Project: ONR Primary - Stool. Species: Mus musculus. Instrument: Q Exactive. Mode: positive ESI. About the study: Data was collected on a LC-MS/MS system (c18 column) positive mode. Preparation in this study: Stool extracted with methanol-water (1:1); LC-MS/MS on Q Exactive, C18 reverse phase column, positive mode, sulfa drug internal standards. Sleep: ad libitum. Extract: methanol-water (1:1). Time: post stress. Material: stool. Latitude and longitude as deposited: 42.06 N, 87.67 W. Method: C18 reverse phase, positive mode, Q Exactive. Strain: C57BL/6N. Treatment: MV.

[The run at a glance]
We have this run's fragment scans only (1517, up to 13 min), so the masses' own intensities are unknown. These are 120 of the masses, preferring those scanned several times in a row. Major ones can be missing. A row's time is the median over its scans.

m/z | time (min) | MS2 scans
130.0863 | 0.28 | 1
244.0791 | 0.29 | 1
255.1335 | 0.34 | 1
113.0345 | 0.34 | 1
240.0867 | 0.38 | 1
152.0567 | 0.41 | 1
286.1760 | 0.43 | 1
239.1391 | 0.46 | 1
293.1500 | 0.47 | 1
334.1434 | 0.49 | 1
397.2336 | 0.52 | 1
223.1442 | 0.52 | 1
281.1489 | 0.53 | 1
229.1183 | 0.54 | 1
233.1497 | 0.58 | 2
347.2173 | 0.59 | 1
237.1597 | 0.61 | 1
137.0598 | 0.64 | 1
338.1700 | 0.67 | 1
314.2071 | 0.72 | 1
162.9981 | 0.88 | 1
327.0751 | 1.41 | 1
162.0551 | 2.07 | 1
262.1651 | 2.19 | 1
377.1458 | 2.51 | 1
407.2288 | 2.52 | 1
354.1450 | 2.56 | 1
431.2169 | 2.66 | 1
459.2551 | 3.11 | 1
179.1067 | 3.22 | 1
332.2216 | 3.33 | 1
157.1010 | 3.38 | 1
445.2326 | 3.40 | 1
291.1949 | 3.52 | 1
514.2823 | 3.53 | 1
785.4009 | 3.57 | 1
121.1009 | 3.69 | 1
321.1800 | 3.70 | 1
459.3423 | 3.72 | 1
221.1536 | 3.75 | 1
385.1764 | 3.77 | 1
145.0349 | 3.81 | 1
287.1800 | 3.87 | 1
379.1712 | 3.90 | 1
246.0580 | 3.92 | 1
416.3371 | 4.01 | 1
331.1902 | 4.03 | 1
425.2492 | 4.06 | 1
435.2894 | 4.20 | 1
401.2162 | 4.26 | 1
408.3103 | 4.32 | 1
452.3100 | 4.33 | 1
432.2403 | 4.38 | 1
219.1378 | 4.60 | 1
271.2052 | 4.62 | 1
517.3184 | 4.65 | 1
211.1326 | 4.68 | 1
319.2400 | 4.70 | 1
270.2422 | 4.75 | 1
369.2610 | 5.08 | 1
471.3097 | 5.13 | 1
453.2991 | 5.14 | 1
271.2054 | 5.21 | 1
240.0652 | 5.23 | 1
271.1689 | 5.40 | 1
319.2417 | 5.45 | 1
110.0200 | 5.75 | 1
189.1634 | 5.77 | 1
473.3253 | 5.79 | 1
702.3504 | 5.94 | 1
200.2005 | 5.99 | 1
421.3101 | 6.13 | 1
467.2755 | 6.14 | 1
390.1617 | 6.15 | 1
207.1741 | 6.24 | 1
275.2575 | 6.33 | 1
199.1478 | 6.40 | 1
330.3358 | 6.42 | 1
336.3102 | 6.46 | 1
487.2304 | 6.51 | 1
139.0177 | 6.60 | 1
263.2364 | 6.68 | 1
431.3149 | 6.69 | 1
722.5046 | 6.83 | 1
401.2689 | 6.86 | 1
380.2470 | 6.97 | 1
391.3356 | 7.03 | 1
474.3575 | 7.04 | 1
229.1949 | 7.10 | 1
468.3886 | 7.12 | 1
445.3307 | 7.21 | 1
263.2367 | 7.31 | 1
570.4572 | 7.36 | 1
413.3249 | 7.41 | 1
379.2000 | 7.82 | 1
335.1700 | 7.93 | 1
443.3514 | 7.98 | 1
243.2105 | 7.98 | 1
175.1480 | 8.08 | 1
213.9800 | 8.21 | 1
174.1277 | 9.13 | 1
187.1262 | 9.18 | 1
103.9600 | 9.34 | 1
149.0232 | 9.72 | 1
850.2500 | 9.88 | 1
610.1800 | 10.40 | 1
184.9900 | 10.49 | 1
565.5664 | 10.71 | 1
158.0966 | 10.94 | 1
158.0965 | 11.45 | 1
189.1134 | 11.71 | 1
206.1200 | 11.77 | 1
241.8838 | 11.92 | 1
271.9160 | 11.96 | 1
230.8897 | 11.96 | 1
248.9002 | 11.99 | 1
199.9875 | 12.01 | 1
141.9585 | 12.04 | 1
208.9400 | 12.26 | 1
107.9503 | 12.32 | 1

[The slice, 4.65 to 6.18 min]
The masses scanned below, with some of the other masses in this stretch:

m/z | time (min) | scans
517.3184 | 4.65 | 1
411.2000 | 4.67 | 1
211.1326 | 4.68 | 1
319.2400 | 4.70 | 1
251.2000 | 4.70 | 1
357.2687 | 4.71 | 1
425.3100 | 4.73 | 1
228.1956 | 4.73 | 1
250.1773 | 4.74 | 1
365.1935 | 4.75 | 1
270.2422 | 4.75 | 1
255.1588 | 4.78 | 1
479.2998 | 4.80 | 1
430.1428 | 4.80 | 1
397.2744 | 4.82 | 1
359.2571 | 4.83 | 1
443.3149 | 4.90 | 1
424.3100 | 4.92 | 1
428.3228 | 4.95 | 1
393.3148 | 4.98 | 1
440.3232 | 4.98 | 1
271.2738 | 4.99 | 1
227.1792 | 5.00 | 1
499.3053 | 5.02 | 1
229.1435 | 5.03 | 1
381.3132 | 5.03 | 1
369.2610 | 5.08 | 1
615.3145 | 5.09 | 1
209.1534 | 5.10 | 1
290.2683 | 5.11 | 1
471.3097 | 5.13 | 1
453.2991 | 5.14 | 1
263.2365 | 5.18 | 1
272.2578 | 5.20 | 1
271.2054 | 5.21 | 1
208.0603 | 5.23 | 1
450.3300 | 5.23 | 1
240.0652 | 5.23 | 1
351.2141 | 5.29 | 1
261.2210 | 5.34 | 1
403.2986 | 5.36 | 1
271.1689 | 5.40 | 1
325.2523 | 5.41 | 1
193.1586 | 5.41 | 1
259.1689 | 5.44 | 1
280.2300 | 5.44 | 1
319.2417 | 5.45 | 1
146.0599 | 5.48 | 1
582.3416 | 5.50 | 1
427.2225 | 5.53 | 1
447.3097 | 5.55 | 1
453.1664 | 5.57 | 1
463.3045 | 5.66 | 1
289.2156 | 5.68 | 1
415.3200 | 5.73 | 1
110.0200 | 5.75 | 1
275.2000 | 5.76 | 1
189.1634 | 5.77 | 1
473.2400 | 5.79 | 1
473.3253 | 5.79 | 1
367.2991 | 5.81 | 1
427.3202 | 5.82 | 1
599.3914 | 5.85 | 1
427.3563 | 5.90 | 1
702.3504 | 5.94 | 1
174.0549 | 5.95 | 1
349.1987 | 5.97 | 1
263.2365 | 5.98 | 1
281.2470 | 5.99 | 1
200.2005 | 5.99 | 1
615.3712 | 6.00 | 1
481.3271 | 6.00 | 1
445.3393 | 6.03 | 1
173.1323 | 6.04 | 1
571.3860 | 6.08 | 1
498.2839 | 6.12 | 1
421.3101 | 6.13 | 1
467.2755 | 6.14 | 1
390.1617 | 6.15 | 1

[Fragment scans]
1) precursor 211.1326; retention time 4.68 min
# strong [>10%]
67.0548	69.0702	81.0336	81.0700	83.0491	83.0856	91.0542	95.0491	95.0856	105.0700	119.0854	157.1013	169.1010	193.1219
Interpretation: Composition C12H19O3+; not identified further.
Fragment ions: 67.0548 C5H7+ (loss of C7H12O3) | 69.0702 C5H9+ (loss of C7H10O3) | 81.0336 C5H5O+ (loss of C7H14O2) | 81.0700 C6H9+ (loss of C6H10O3) | 83.0491 C5H7O+ (loss of C7H12O2) | 83.0856 C6H11+ (loss of C6H8O3) | 91.0542 C7H7+ (loss of C5H12O3) | 95.0491 C6H7O+ (loss of C6H12O2) | 95.0856 C7H11+ (loss of C5H8O3) | 105.0700 C8H9+ (loss of C4H10O3) | 119.0854 C9H11+ (loss of C3H8O3) | 157.1013 C12H13+ (loss of 3 H2O) | 193.1219 C12H17O2+ (loss of H2O)

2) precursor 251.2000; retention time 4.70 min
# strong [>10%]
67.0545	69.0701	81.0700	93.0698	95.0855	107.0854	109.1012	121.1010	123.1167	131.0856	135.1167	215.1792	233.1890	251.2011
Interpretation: Composition C16H27O2+; not identified further. Class: Fatty Acyls.
Fragment ions: 67.0545 C5H7+ (loss of C11H20O2) | 69.0701 C5H9+ (loss of C11H18O2) | 81.0700 C6H9+ (loss of C10H18O2) | 93.0698 C7H9+ (loss of C9H18O2) | 95.0855 C7H11+ (loss of C9H16O2) | 107.0854 C8H11+ (loss of C8H16O2) | 109.1012 C8H13+ (loss of C8H14O2) | 121.1010 C9H13+ (loss of C7H14O2) | 123.1167 C9H15+ (loss of C7H12O2) | 131.0856 C10H11+ | 135.1167 C10H15+ (loss of C6H12O2) | 215.1792 C16H23+ (loss of 2 H2O) | 233.1890 C16H25O+ (loss of H2O) | 251.2011 C16H27O2+ precursor

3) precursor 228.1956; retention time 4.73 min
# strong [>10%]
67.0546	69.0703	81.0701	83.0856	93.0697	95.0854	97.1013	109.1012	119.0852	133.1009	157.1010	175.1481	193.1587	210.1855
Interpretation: Composition C13H26NO2+; not identified further.
Fragment ions: 67.0546 C5H7+ (loss of C8H19NO2) | 69.0703 C5H9+ (loss of C8H17NO2) | 81.0701 C6H9+ (loss of C7H17NO2) | 83.0856 C6H11+ (loss of C7H15NO2) | 93.0697 C7H9+ | 95.0854 C7H11+ (loss of C6H15NO2) | 97.1013 C7H13+ (loss of C6H13NO2) | 109.1012 C8H13+ (loss of C5H13NO2) | 119.0852 C9H11+ | 133.1009 C10H13+ | 175.1481 C13H19+ (loss of 2 H2O + NH3) | 193.1587 C13H21O+ (loss of H2O + NH3) | 210.1855 C13H24NO+ (loss of H2O)

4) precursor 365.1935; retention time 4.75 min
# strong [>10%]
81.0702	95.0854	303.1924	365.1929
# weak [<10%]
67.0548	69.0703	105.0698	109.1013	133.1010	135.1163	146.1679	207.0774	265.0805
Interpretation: Tentative composition C18H30NaO6+. The call may need more than this one scan.
Fragment ions: 67.0548 C5H7+ | 69.0703 C5H9+ | 81.0702 C6H9+ | 95.0854 C7H11+ | 105.0698 C8H9+ | 109.1013 C8H13+ | 133.1010 C10H13+ | 135.1163 C10H15+ | 303.1924 C17H28NaO3+ (loss of CH2O3) | 365.1929 C18H30NaO6+ precursor

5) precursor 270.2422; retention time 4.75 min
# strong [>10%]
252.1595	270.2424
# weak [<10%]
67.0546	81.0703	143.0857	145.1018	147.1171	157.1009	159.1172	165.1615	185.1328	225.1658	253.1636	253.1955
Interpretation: By mass alone: 81.0703 C6H9+, 67.0546 C5H7+.

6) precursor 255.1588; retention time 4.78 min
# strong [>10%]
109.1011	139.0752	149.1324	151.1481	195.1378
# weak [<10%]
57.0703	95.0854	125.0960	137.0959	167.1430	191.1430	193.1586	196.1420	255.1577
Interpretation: Composition C14H23O4+; not identified further.
Fragment ions: 57.0703 C4H9+ (loss of C10H14O4) | 95.0854 C7H11+ (loss of C7H12O4) | 109.1011 C8H13+ (loss of C6H10O4) | 125.0960 C8H13O+ (loss of C6H10O3) | 137.0959 C9H13O+ (loss of C5H10O3) | 139.0752 C8H11O2+ (loss of C6H12O2) | 149.1324 C11H17+ (loss of C3H6O4) | 151.1481 C11H19+ (loss of C3H4O4) | 167.1430 C11H19O+ (loss of C3H4O3) | 191.1430 C13H19O+ (loss of CH2O2 + H2O) | 193.1586 C13H21O+ (loss of CH2O3) | 195.1378 C12H19O2+ (loss of C2H4O2) | 255.1577 C14H23O4+ precursor

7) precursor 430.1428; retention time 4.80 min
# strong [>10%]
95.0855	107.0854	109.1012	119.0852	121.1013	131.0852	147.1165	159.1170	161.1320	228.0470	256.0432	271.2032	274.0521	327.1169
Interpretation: Formula candidates: C21H24N3O5S+, score 0.71. The first would be C21H23N3O5S as [M+H]+. Under C21H24N3O5S+: peaks explained: 327.1169 C18H19N2O2S+, 274.0521 C14H12NO3S+, 256.0432 C14H10NO2S+, 228.0470 C13H10NOS+, 161.1320 C12H17+, 159.1170 C12H15+, 147.1165 C11H15+, 131.0852 C10H11+, 121.1013 C9H13+, 119.0852 C9H11+, 109.1012 C8H13+, 107.0854 C8H11+, 95.0855 C7H11+.

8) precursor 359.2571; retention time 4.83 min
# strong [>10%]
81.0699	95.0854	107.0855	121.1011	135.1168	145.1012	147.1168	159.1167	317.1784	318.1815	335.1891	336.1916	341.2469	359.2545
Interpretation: Composition C23H35O3+; not identified further.
Fragment ions: 81.0699 C6H9+ | 95.0854 C7H11+ | 107.0855 C8H11+ | 121.1011 C9H13+ | 135.1168 C10H15+ | 145.1012 C11H13+ | 147.1168 C11H15+ | 159.1167 C12H15+ | 341.2469 C23H33O2+ (loss of H2O) | 359.2545 C23H35O3+ precursor
Possible structures for C23H34O3 [M+H]+ (probability): CC12CCC(O)CC1CCC1C2CCC23CC4COC4C(=O)C2CCC13, p=8% | CC12CCC(O)CC1CCC1C2CCC2(C)C(C3=CC(=O)OC3)CCC12, p=6% | C=C1CC2(CCC3(C)C(CCC4C5CCC(O)C5(C)CCC43)C2)OC1=O, p=3% | other, p=83%

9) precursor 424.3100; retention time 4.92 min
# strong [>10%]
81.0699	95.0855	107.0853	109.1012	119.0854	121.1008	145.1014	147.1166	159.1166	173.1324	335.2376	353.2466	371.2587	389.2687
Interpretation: By mass alone: 173.1324 C13H17+, 159.1166 C12H15+, 147.1166 C11H15+, 145.1014 C11H13+, 121.1008 C9H13+, 119.0854 C9H11+, 109.1012 C8H13+, 107.0853 C8H11+, 95.0855 C7H11+, 81.0699 C6H9+.

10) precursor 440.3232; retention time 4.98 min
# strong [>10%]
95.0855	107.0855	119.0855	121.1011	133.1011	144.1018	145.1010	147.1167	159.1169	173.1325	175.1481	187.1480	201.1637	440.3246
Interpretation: Composition C29H43O3+; not identified further. What was isolated is the M+1 isotope of that ion.

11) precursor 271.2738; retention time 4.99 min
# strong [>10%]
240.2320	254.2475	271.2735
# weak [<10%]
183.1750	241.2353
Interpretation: Neutral losses: NH3 to 254.2475, CH5N to 240.2320. Formula candidates: C16H35N2O+, score 0.90. The first would be C16H34N2O as [M+H]+. Under C16H35N2O+: fragments: 254.2475 C16H32NO+, 240.2320 C15H30NO+.

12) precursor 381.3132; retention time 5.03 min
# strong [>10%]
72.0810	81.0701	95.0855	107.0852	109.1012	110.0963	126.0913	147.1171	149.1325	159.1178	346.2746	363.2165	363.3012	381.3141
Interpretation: By mass alone: 149.1325 C11H17+, 147.1171 C11H15+, 126.0913 C7H12NO+, 110.0963 C7H12N+, 109.1012 C8H13+, 107.0852 C8H11+, 95.0855 C7H11+, 81.0701 C6H9+, 72.0810 C4H10N+.

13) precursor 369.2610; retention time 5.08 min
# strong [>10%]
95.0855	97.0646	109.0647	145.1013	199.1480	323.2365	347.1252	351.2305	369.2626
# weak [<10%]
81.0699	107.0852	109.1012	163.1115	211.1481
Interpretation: By mass alone: 163.1115 C11H15O+, 145.1013 C11H13+, 109.1012 C8H13+, 109.0647 C7H9O+, 107.0852 C8H11+, 97.0646 C6H9O+, 95.0855 C7H11+, 81.0699 C6H9+.

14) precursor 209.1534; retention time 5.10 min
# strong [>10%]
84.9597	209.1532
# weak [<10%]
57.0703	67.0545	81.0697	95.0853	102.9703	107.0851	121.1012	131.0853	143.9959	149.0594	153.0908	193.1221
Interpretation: Tentative composition C13H21O2+.
Fragment ions: 57.0703 C4H9+ (loss of C9H12O2) | 67.0545 C5H7+ (loss of C8H14O2) | 81.0697 C6H9+ (loss of C7H12O2) | 95.0853 C7H11+ (loss of C6H10O2) | 107.0851 C8H11+ (loss of C5H10O2) | 121.1012 C9H13+ (loss of C4H8O2) | 131.0853 C10H11+ | 153.0908 C9H13O2+ (loss of C4H8) | 193.1221 C12H17O2+ (loss of CH4) | 209.1532 C13H21O2+ precursor
Possible structures for C13H20O2 [M+H]+ (probability): Carvyl propionate, C=C(C)C1CC=C(C)C(OC(=O)CC)C1, p=8% | CC1CC=C2C(C)(C)CC(=O)CC2(C)O1, p=5% | other, p=87%

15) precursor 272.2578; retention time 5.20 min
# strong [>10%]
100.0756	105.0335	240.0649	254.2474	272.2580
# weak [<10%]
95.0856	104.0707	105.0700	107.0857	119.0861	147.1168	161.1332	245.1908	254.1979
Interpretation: Ion C16H34NO2+, likely [M+H]+ of C16H33NO2; structure open.

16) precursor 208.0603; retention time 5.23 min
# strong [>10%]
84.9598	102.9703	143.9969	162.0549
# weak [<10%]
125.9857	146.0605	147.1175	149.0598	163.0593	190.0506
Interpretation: Ion C10H10NO4+, likely [M+H]+ of C10H9NO4; structure open.
Fragment ions: 146.0605 C9H8NO+ (loss of CH2O3) | 149.0598 C9H9O2+ (loss of CHNO2) | 162.0549 C9H8NO2+ (loss of CH2O2) | 190.0506 C10H8NO3+ (loss of H2O)

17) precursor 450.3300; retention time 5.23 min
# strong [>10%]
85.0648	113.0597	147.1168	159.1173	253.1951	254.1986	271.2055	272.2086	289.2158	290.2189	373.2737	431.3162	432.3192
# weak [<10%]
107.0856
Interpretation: Neutral losses: H2O to 432.3192. By mass alone: 159.1173 C12H15+, 147.1168 C11H15+, 113.0597 C6H9O2+, 107.0856 C8H11+, 85.0648 C5H9O+. Formula candidates: C25H44N3O4+, score 0.13.

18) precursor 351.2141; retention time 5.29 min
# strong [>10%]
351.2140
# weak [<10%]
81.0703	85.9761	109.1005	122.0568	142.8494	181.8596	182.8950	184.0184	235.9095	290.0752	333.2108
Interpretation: Tentative composition C18H32NaO5+. The call may need more than this one scan.

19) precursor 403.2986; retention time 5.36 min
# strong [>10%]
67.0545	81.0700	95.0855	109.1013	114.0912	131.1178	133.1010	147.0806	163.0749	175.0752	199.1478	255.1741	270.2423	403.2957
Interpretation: By mass alone: 133.1010 C10H13+, 131.1178 C6H15N2O+, 114.0912 C6H12NO+, 109.1013 C8H13+, 95.0855 C7H11+, 81.0700 C6H9+, 67.0545 C5H7+. Formula candidates: C21H43N2O3S+, score 0.18.

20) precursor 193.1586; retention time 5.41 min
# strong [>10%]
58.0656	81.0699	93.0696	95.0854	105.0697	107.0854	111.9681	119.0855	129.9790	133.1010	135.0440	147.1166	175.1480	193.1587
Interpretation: Ion C13H21O+, likely [M+H]+ of C13H20O; structure open.
Fragment ions: 81.0699 C6H9+ (loss of C7H12O) | 93.0696 C7H9+ (loss of C6H12O) | 95.0854 C7H11+ (loss of C6H10O) | 105.0697 C8H9+ (loss of C5H12O) | 107.0854 C8H11+ (loss of C5H10O) | 119.0855 C9H11+ (loss of C4H10O) | 133.1010 C10H13+ (loss of C3H8O) | 147.1166 C11H15+ (loss of C2H6O) | 175.1480 C13H19+ (loss of H2O) | 193.1587 C13H21O+ precursor

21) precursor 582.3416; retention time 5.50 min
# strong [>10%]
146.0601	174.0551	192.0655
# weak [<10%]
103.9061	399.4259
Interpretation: Tentative composition C34H48NO7+.
Fragment ions: 146.0601 C9H8NO+ | 174.0551 C10H8NO2+ | 192.0655 C10H10NO3+

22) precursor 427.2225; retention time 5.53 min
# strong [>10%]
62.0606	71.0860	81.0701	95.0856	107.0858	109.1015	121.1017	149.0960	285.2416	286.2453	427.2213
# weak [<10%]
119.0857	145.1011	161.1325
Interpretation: By mass alone: 161.1325 C12H17+, 149.0960 C10H13O+, 145.1011 C11H13+, 121.1017 C9H13+, 119.0857 C9H11+, 109.1015 C8H13+, 107.0858 C8H11+, 95.0856 C7H11+, 81.0701 C6H9+, 71.0860 C5H11+, 62.0606 C2H8NO+.

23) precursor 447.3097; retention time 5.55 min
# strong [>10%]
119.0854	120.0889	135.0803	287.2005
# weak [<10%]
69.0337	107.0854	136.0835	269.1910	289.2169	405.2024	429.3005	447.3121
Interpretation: Composition C27H43O5+; not identified further. This scan alone may not settle the call.
Fragment ions: 107.0854 C8H11+ | 119.0854 C9H11+ | 135.0803 C9H11O+ | 269.1910 C19H25O+ (loss of C8H18O4) | 287.2005 C19H27O2+ (loss of C8H16O3) | 289.2169 C19H29O2+ (loss of C8H14O3) | 447.3121 C27H43O5+ precursor

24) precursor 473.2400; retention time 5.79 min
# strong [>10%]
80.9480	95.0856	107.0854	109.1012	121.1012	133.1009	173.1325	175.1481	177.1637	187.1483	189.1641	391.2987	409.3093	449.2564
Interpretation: By mass alone: 173.1325 C13H17+, 133.1009 C10H13+, 121.1012 C9H13+, 109.1012 C8H13+, 107.0854 C8H11+, 95.0856 C7H11+.

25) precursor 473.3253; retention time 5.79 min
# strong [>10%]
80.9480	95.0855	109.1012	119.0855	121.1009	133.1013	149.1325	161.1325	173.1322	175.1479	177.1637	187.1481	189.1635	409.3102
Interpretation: Ion C29H45O5+, likely [M+H]+ of C29H44O5; structure open.
Fragment ions: 95.0855 C7H11+ | 109.1012 C8H13+ | 119.0855 C9H11+ | 121.1009 C9H13+ | 133.1013 C10H13+ | 149.1325 C11H17+ | 161.1325 C12H17+ | 173.1322 C13H17+ | 175.1479 C13H19+ | 177.1637 C13H21+ | 187.1481 C14H19+ | 189.1635 C14H21+ | 409.3102 C28H41O2+ (loss of CH2O2 + H2O)

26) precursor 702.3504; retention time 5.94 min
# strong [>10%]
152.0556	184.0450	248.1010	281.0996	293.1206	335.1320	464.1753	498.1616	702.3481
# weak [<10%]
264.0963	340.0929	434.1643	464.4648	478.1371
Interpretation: Ion C33H53N5NaO8S+, likely [M+Na]+ of C33H53N5O8S; structure open.
Fragment ions: 184.0450 C4H10NO7+ | 248.1010 C10H15N3NaO3+ | 264.0963 C10H15N3NaO4+ | 702.3481 C33H53N5NaO8S+ precursor

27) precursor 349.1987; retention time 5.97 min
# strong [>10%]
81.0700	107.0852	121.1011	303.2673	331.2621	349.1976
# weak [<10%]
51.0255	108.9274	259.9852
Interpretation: Tentative composition C18H30NaO5+. May be an in-source fragment.

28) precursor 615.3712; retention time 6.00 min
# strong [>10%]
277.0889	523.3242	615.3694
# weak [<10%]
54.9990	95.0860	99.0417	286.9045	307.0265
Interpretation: Tentative composition C31H52N4NaO7+. This ion alone may not settle the call.
Fragment ions: 95.0860 C7H11+ | 99.0417 C3H8NaO2+ | 523.3242 C28H44N4NaO4+ (loss of C3H8O3) | 615.3694 C31H52N4NaO7+ precursor

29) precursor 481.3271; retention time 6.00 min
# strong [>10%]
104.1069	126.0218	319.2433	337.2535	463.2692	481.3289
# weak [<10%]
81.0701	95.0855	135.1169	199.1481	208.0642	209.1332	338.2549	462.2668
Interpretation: By mass alone: 135.1169 C10H15+, 104.1069 C5H14NO+, 95.0855 C7H11+, 81.0701 C6H9+.

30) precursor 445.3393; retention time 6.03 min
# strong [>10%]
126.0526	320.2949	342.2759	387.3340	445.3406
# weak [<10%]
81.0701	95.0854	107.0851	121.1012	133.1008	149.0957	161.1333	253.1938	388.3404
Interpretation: By mass alone: 133.1008 C10H13+, 121.1012 C9H13+, 107.0851 C8H11+, 95.0854 C7H11+, 81.0701 C6H9+.

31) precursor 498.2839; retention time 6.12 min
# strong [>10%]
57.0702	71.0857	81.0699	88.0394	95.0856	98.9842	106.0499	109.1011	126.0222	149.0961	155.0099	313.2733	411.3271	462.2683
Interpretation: Tentatively the lipid LPS 16:0 (C22H44NO9P, [M+H]+).
Fragment ions: 57.0702 C4H9+ | 71.0857 C5H11+ | 81.0699 C6H9+ | 88.0394 C3H6NO2+ | 95.0856 C7H11+ | 98.9842 H4O4P+ | 106.0499 C3H8NO3+ | 109.1011 C8H13+ | 149.0961 C10H13O+ | 155.0099 C3H8O5P+ | 313.2733 C19H37O3+ (loss of C3H8NO6P)

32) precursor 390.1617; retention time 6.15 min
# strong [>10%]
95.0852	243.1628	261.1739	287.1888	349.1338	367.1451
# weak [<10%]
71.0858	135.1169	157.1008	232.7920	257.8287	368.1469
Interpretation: By mass alone: 157.1008 C12H13+, 135.1169 C10H15+, 95.0852 C7H11+, 71.0858 C5H11+.

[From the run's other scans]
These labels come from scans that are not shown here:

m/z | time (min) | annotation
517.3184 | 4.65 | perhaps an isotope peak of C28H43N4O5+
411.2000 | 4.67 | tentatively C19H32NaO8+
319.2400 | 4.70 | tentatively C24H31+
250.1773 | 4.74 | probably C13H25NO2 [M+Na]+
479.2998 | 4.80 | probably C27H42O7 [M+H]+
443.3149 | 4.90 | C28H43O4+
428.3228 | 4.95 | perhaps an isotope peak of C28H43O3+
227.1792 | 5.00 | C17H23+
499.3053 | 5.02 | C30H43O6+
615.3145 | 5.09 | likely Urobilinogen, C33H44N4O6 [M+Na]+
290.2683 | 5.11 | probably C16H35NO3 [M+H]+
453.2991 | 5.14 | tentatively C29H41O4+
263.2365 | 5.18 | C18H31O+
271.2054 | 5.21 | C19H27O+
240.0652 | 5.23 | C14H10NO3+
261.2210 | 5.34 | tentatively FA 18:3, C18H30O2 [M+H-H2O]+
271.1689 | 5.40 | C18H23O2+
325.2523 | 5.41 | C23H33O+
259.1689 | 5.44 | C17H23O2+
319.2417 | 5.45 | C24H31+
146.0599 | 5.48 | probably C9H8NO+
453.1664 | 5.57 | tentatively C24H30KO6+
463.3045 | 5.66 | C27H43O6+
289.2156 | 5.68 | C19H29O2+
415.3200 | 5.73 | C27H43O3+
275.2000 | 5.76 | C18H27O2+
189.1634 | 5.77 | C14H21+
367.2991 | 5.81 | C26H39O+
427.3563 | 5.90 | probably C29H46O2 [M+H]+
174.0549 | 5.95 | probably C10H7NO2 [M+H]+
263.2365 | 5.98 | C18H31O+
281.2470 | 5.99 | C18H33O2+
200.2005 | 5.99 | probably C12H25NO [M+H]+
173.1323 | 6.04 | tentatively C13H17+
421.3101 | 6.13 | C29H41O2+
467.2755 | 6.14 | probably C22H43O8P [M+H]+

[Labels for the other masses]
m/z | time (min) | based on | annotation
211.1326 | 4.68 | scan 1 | C12H19O3+
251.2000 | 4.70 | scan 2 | C16H27O2+
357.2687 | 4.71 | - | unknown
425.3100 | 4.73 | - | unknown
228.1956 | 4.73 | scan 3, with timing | probably [M+H]+ of the molecule that gives 250.1773 (C13H25NO2)
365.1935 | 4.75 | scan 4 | tentatively C18H30NaO6+
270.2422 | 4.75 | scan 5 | unknown
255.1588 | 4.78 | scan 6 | C14H23O4+
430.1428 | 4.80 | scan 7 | unknown
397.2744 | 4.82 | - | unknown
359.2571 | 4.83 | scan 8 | C23H35O3+
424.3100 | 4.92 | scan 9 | unknown
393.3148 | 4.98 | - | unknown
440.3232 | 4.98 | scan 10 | perhaps an isotope peak of C29H43O3+
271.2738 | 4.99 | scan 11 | unknown
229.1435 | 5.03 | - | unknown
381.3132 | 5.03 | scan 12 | unknown
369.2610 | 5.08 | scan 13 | unknown
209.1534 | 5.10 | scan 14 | tentatively C13H21O2+
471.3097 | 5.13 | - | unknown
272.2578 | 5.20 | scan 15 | probably C16H33NO2 [M+H]+
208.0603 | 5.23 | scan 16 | probably C10H9NO4 [M+H]+
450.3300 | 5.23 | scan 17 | unknown
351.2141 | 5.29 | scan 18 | tentatively C18H32NaO5+
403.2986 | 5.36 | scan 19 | unknown
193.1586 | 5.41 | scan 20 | probably C13H20O [M+H]+
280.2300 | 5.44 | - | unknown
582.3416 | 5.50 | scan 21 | tentatively C34H48NO7+
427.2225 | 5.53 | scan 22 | unknown
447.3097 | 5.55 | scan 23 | probably C27H43O5+
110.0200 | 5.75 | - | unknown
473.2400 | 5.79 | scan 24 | unknown
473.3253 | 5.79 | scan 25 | probably C29H44O5 [M+H]+
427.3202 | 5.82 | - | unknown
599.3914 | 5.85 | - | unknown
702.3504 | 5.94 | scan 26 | probably C33H53N5O8S [M+Na]+
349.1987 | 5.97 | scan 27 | tentatively C18H30NaO5+
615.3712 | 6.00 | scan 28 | tentatively C31H52N4NaO7+
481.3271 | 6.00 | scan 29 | unknown
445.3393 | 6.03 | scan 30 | unknown
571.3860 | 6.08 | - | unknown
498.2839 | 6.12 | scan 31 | tentatively LPS 16:0, C22H44NO9P [M+H]+
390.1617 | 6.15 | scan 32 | unknown

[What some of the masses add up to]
- At 4.74 min, 2 masses probably come from one molecule, C13H25NO2: 250.1773 [M+Na]+ and 228.1956 [M+H]+.